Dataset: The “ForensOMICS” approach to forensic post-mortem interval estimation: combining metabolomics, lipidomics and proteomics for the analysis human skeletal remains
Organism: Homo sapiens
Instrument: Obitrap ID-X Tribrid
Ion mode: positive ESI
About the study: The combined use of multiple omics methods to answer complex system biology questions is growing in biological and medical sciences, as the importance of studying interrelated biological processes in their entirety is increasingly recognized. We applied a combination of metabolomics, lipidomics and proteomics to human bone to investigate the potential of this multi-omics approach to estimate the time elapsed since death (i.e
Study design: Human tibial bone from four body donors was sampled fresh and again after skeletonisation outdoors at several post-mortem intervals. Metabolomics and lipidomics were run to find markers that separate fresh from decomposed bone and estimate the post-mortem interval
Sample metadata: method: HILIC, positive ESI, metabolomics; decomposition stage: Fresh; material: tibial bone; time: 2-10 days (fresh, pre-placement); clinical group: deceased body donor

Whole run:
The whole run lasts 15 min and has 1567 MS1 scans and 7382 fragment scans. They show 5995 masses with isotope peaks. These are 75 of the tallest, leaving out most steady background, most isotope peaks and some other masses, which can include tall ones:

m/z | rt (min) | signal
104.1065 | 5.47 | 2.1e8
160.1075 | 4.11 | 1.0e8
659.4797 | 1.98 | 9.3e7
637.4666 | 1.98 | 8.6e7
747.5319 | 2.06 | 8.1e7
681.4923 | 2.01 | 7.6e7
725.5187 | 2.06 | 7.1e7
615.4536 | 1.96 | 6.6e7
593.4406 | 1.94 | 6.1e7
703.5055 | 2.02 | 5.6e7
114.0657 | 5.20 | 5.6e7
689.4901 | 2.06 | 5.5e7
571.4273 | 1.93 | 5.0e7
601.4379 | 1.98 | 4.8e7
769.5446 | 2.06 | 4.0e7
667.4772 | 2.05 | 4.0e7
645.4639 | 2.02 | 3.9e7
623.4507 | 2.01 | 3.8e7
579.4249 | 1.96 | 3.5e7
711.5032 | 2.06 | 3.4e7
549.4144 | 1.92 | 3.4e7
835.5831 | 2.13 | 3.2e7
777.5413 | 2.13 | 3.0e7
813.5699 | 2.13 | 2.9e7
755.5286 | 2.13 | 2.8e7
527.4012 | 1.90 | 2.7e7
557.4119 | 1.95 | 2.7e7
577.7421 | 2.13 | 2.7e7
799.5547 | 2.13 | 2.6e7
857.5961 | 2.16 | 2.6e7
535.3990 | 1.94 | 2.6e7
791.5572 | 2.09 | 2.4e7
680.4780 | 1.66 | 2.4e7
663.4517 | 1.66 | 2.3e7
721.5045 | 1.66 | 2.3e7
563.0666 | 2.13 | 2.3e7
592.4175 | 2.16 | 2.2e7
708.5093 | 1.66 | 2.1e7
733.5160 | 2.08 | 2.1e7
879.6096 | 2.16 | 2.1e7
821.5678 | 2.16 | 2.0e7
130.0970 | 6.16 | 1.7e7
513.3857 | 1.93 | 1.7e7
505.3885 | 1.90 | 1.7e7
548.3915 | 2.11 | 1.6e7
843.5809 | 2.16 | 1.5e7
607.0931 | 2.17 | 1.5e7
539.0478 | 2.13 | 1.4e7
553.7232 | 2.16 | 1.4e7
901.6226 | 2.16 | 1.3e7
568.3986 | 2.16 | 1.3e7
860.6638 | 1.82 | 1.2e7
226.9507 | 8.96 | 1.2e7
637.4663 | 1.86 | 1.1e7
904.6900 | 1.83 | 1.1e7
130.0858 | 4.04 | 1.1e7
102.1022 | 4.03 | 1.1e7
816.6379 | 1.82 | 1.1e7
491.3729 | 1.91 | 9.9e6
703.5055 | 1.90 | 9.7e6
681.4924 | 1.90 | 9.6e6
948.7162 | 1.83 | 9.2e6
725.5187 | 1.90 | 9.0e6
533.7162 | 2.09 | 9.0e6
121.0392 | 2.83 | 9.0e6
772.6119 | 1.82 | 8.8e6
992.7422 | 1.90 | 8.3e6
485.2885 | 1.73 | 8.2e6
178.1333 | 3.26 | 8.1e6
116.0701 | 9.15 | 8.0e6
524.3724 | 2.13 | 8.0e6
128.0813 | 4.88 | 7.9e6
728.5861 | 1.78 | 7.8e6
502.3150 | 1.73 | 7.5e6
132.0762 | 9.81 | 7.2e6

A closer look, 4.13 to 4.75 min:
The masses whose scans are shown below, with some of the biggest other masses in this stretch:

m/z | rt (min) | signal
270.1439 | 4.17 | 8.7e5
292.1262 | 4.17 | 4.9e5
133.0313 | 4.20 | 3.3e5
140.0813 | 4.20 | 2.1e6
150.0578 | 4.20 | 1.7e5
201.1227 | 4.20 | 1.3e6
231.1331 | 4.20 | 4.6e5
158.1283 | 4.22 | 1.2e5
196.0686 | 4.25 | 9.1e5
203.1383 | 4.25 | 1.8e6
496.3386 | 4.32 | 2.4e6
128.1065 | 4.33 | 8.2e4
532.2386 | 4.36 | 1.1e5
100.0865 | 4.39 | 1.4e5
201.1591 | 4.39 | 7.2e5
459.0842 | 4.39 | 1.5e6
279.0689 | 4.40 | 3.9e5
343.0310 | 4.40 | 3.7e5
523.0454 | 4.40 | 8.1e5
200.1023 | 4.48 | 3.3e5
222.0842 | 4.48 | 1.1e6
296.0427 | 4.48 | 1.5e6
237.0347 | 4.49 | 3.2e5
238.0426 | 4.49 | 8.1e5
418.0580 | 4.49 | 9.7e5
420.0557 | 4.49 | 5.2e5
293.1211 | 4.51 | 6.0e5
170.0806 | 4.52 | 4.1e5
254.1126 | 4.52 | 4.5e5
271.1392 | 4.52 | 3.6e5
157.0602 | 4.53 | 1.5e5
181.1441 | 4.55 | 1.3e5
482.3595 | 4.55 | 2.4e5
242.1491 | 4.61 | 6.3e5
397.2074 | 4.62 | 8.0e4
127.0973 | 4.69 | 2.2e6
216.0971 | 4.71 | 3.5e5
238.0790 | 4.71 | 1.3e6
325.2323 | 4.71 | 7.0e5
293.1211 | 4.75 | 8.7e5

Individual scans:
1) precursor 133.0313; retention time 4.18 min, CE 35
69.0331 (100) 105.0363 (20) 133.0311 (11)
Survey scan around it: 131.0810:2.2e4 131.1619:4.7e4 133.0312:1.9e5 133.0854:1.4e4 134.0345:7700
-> Tentative composition C5H9O2S+. Confidence 0.81.
Peak assignments:
  69.0331 = C4H5O+
  105.0363 = C4H9OS+
  133.0311 = precursor

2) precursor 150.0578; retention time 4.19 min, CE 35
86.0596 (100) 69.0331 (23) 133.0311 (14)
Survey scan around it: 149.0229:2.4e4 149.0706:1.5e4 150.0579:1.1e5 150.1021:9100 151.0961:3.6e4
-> Ion C5H12NO2S+, likely [M+H]+ of C5H11NO2S; structure open. Confidence 0.96.
Chance of each structure for C5H11NO2S [M+H]+:
  4-methylsulfinylbutanamide, CS(=O)CCCC(N)=O, p=0.11
  not listed, p=0.89
Peak assignments:
  69.0331 = C4H5O+
  86.0596 = C4H8NO+
  133.0311 = C5H9O2S+

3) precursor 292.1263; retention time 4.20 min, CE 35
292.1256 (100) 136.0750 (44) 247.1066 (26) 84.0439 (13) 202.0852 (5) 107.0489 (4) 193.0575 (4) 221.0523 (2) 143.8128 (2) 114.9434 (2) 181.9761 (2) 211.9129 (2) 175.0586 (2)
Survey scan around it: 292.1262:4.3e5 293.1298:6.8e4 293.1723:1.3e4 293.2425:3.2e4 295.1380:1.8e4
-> Ion C12H19N3NaO4+, likely [M+Na]+ of C12H19N3O4; structure open. Confidence 0.91. Likely class: Carboxylic acids and derivatives. Another ion of the same compound would help confirm this.
Peak assignments:
  84.0439 = C4H6NO+
  107.0489 = C7H7O+
  136.0750 = C8H10NO+
  193.0575 = C7H10N2NaO3+
  202.0852 = C12H12NO2+
  221.0523 = C8H10N2NaO4+
  292.1256 = precursor

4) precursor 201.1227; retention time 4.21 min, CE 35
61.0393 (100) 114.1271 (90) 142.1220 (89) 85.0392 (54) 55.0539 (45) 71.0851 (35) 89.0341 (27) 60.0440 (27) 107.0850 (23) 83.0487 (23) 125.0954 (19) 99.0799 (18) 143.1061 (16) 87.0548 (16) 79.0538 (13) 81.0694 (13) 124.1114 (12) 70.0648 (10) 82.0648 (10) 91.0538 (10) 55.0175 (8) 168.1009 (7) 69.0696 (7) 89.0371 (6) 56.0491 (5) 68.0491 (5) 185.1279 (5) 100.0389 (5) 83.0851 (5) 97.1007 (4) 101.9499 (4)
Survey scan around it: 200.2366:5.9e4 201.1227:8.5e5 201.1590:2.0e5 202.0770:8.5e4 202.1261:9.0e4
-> Composition C9H17N2O3+; not identified further. Confidence 0.99.
Peak assignments:
  55.0175 = C3H3O+
  55.0539 = C4H7+
  56.0491 = C3H6N+
  60.0440 = C2H6NO+
  68.0491 = C4H6N+
  69.0696 = C5H9+
  70.0648 = C4H8N+
  71.0851 = C5H11+
  79.0538 = C6H7+
  81.0694 = C6H9+
  82.0648 = C5H8N+
  83.0487 = C5H7O+
  83.0851 = C6H11+
  85.0392 = C3H5N2O+
  87.0548 = C3H7N2O+
  89.0341 = C2H5N2O2+
  91.0538 = C7H7+
  97.1007 = C7H13+
  99.0799 = C6H11O+
  100.0389 = C4H6NO2+
  107.0850 = C8H11+
  114.1271 = C7H16N+
  124.1114 = C8H14N+
  125.0954 = C8H13O+
  142.1220 = C8H16NO+
  143.1061 = C8H15O2+

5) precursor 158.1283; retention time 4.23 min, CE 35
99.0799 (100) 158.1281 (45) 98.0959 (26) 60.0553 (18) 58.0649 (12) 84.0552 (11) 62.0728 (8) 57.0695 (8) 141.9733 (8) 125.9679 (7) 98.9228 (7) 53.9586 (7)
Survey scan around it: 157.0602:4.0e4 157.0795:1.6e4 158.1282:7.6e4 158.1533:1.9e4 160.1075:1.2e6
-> Ion C7H16N3O+, likely [M+H]+ of C7H15N3O; structure open. Confidence 0.91.
Chance of each structure for C7H15N3O [M+H]+:
  2-(5-oxohexyl)guanidine, CC(=O)CCCCN=C(N)N, p=0.45
  not listed, p=0.55
Peak assignments:
  57.0695 = C4H9+
  58.0649 = C3H8N+
  84.0552 = C3H6N3+
  98.0959 = C6H12N+
  99.0799 = C6H11O+
  158.1281 = precursor

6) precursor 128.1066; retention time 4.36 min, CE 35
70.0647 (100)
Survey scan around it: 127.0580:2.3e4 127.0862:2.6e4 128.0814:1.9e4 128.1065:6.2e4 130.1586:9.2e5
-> Composition C7H14NO+; not identified further. Confidence 0.98.
Peak assignments:
  70.0647 = C4H8N+

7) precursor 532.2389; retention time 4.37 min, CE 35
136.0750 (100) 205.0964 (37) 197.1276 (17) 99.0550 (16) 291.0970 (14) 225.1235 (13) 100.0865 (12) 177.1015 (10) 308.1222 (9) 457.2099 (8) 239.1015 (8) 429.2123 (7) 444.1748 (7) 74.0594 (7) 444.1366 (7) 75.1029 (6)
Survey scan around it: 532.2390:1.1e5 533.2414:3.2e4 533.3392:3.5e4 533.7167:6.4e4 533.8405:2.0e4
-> Ion C25H34N5O8+, likely [M+H]+ of C25H33N5O8; structure open. Confidence 0.95.
Chance of each structure for C25H33N5O8 [M+H]+:
  C=C(NC(=O)C(CC(C)C)NC(=O)C1CCC(=O)N1)C(=O)NC(Cc1ccc(O)cc1)C(=O)NCC(=O)O (in silico), p=0.09
  C=C(NC(=O)C(NC(=O)C1CCC(=O)N1)C(C)CC)C(=O)NC(Cc1ccc(O)cc1)C(=O)NCC(=O)O (in silico), p=0.08
  not listed, p=0.83
Peak assignments:
  74.0594 = C3H8NO+
  99.0550 = C4H7N2O+
  100.0865 = C4H10N3+
  136.0750 = C8H10NO+
  177.1015 = C10H13N2O+
  197.1276 = C10H17N2O2+
  205.0964 = C11H13N2O2+
  239.1015 = C11H15N2O4+
  291.0970 = C14H15N2O5+
  308.1222 = C14H18N3O5+
  444.1366 = C21H22N3O8+
  444.1748 = C22H26N3O7+

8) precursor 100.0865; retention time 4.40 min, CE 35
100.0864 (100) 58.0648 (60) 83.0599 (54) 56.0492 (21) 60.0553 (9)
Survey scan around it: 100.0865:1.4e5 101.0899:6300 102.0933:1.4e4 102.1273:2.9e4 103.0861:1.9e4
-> Elutes with scan 7, which has this ion among its fragments, so it may be a piece formed before the scan. Without that clue: Composition C4H10N3+; not identified further. Confidence 1.00.
Peak assignments:
  56.0492 = C3H6N+
  58.0648 = C3H8N+
  83.0599 = C4H7N2+
  100.0864 = precursor

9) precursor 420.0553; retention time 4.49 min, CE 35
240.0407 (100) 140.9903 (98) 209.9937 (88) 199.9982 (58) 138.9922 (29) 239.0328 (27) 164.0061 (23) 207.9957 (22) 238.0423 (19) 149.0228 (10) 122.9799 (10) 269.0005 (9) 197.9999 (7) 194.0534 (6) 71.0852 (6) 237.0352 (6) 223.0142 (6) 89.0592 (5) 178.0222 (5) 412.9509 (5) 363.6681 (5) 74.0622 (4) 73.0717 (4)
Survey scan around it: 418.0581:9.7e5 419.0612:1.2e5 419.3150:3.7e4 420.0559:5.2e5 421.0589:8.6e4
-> Unassigned.

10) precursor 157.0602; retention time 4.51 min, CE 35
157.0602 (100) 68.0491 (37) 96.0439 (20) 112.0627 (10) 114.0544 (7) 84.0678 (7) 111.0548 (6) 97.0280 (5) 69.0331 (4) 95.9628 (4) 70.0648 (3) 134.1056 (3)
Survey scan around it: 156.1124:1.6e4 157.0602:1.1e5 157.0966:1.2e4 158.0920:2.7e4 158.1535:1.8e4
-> Ion C6H9N2O3+, likely [M+H]+ of C6H8N2O3; structure open. Confidence 0.96.
Chance of each structure for C6H8N2O3 [M+H]+:
  2-(2-amino-4-methyl-1,3-oxazol-5-yl)acetic acid, Cc1nc(N)oc1CC(=O)O, p=0.48
  CC1=NC(=O)NC(C(=O)O)C1 (in silico), p=0.03
  not listed, p=0.49
Peak assignments:
  68.0491 = C4H6N+
  69.0331 = C4H5O+
  70.0648 = C4H8N+
  96.0439 = C5H6NO+
  97.0280 = C5H5O2+
  111.0548 = C5H7N2O+
  114.0544 = C5H8NO2+
  157.0602 = precursor

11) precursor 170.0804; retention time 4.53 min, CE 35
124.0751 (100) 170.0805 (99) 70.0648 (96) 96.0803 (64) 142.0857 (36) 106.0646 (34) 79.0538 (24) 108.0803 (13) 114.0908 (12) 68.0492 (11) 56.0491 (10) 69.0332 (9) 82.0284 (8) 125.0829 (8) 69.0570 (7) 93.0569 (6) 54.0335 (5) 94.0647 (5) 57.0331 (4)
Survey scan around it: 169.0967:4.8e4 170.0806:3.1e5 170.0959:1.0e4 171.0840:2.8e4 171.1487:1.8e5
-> Composition C8H12NO3+; not identified further. Confidence 1.00.
Chance of each structure for C8H11NO3 [M+H]+:
  CC1OC(=O)C2CCCN2C1=O, p=0.13
  not listed, p=0.87
Peak assignments:
  54.0335 = C3H4N+
  56.0491 = C3H6N+
  57.0331 = C3H5O+
  68.0492 = C4H6N+
  69.0332 = C4H5O+
  70.0648 = C4H8N+
  79.0538 = C6H7+
  82.0284 = C4H4NO+
  94.0647 = C6H8N+
  96.0803 = C6H10N+
  106.0646 = C7H8N+
  108.0803 = C7H10N+
  114.0908 = C6H12NO+
  124.0751 = C7H10NO+
  142.0857 = C7H12NO2+
  170.0805 = precursor

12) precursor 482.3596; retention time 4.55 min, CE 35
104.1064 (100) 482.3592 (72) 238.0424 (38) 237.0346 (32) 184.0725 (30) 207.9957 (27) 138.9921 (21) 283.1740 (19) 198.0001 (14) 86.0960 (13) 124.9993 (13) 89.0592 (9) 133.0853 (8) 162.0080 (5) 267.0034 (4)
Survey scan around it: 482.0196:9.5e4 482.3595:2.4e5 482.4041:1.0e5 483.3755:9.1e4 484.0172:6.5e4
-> Ion C24H53NO6P+, likely [M+H]+ of C24H52NO6P; structure open. Confidence 0.94. Likely class: Glycerophospholipids.
Peak assignments:
  86.0960 = C5H12N+
  104.1064 = C5H14NO+
  124.9993 = C2H6O4P+
  184.0725 = C5H15NO4P+
  482.3592 = precursor

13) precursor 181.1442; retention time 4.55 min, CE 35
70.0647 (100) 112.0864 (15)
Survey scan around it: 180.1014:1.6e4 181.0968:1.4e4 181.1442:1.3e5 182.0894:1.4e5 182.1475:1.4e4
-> Composition C9H17N4+; not identified further. Confidence 0.97.
Peak assignments:
  70.0647 = C4H8N+
  112.0864 = C5H10N3+

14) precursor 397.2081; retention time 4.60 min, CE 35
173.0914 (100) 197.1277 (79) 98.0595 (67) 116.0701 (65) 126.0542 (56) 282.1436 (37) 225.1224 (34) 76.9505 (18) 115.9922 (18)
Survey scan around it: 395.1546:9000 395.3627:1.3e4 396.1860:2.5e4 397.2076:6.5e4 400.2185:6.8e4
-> Ion C18H29N4O6+, likely [M+H]+ of C18H28N4O6; structure open. Confidence 0.95. Likely class: Polypeptides.
Chance of each structure for C18H28N4O6 [M+H]+:
  CC(C)C(NC(=O)C1CCCN1C=O)C(=O)NCC(=O)N1CCCC1C(=O)O (in silico), p=0.20
  not listed, p=0.80
Peak assignments:
  98.0595 = C5H8NO+
  116.0701 = C5H10NO2+
  126.0542 = C6H8NO2+
  173.0914 = C7H13N2O3+
  197.1277 = C10H17N2O2+
  225.1224 = C11H17N2O3+
  282.1436 = C13H20N3O4+

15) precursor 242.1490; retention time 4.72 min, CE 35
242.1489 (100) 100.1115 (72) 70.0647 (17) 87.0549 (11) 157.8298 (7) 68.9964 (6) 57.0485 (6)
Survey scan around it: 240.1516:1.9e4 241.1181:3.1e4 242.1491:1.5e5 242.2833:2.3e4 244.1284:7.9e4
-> Ion C11H20N3O3+, likely [M+H]+ of C11H19N3O3; structure open. This scan alone may not settle the call. Confidence 0.71.
Peak assignments:
  68.9964 = C3HO2+
  70.0647 = C4H8N+
  87.0549 = C3H7N2O+
  100.1115 = C6H14N+
  242.1489 = precursor

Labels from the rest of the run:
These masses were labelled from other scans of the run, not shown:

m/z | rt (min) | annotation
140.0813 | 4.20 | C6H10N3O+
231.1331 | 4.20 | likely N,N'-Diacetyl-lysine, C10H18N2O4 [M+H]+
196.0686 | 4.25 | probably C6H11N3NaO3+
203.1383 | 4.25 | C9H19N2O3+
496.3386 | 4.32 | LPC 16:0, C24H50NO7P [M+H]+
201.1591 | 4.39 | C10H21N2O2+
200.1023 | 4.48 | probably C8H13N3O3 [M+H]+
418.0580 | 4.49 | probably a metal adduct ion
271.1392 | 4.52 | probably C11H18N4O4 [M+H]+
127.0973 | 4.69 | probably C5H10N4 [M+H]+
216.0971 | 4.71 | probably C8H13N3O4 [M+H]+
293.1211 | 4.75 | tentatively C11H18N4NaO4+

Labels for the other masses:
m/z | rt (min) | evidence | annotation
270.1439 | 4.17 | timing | probably [M+H]+ of the molecule that gives 292.1262 (C12H19N3O4)
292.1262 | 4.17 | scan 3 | probably C12H19N3O4 [M+Na]+
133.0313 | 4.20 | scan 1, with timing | probably [M+H-NH3]+ of the molecule that gives 150.0578 (C5H11NO2S)
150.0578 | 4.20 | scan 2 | probably C5H11NO2S [M+H]+
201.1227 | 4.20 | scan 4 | C9H17N2O3+
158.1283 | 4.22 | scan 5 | probably C7H15N3O [M+H]+
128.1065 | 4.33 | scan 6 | C7H14NO+
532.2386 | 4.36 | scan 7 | probably C25H33N5O8 [M+H]+
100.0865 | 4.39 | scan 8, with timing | C4H10N3+, probably an in-source fragment of the molecule that gives 532.2386 (C25H33N5O8)
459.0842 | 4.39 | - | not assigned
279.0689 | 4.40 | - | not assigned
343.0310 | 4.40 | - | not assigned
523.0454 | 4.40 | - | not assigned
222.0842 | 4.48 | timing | probably [M+Na]+ of the molecule that gives 200.1023 (C8H13N3O3)
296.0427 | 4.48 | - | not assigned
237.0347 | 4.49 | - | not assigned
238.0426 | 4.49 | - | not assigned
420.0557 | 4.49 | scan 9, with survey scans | probably an isotope peak of 418.0580
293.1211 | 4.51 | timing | probably [M+Na]+ of the molecule that gives 271.1392 (C11H18N4O4)
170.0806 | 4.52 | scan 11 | C8H12NO3+
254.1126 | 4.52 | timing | probably [M+H-NH3]+ of the molecule that gives 271.1392 (C11H18N4O4)
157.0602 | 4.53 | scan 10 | probably C6H8N2O3 [M+H]+
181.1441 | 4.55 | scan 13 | C9H17N4+
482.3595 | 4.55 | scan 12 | probably C24H52NO6P [M+H]+
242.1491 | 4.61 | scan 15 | probably C11H19N3O3 [M+H]+
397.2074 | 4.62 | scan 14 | probably C18H28N4O6 [M+H]+
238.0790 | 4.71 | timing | probably [M+Na]+ of the molecule that gives 216.0971 (C8H13N3O4)
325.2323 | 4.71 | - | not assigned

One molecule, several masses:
- At 4.17 min, 2 masses probably come from one molecule, C12H19N3O4: 292.1262 [M+Na]+ and 270.1439 [M+H]+.
- At 4.20 min, 2 masses probably come from one molecule, C5H11NO2S: 150.0578 [M+H]+ and 133.0313 [M+H-NH3]+.
- At 4.36 min, 2 masses probably come from one molecule, C25H33N5O8: 532.2386 [M+H]+ and 100.0865 fragment.
- At 4.48 min, 2 masses probably come from one molecule, C8H13N3O3: 200.1023 [M+H]+ and 222.0842 [M+Na]+.
- At 4.52 min, 3 masses probably come from one molecule, C11H18N4O4: 271.1392 [M+H]+, 293.1211 [M+Na]+ and 254.1126 [M+H-NH3]+.
- At 4.71 min, 2 masses probably come from one molecule, C8H13N3O4: 216.0971 [M+H]+ and 238.0790 [M+Na]+.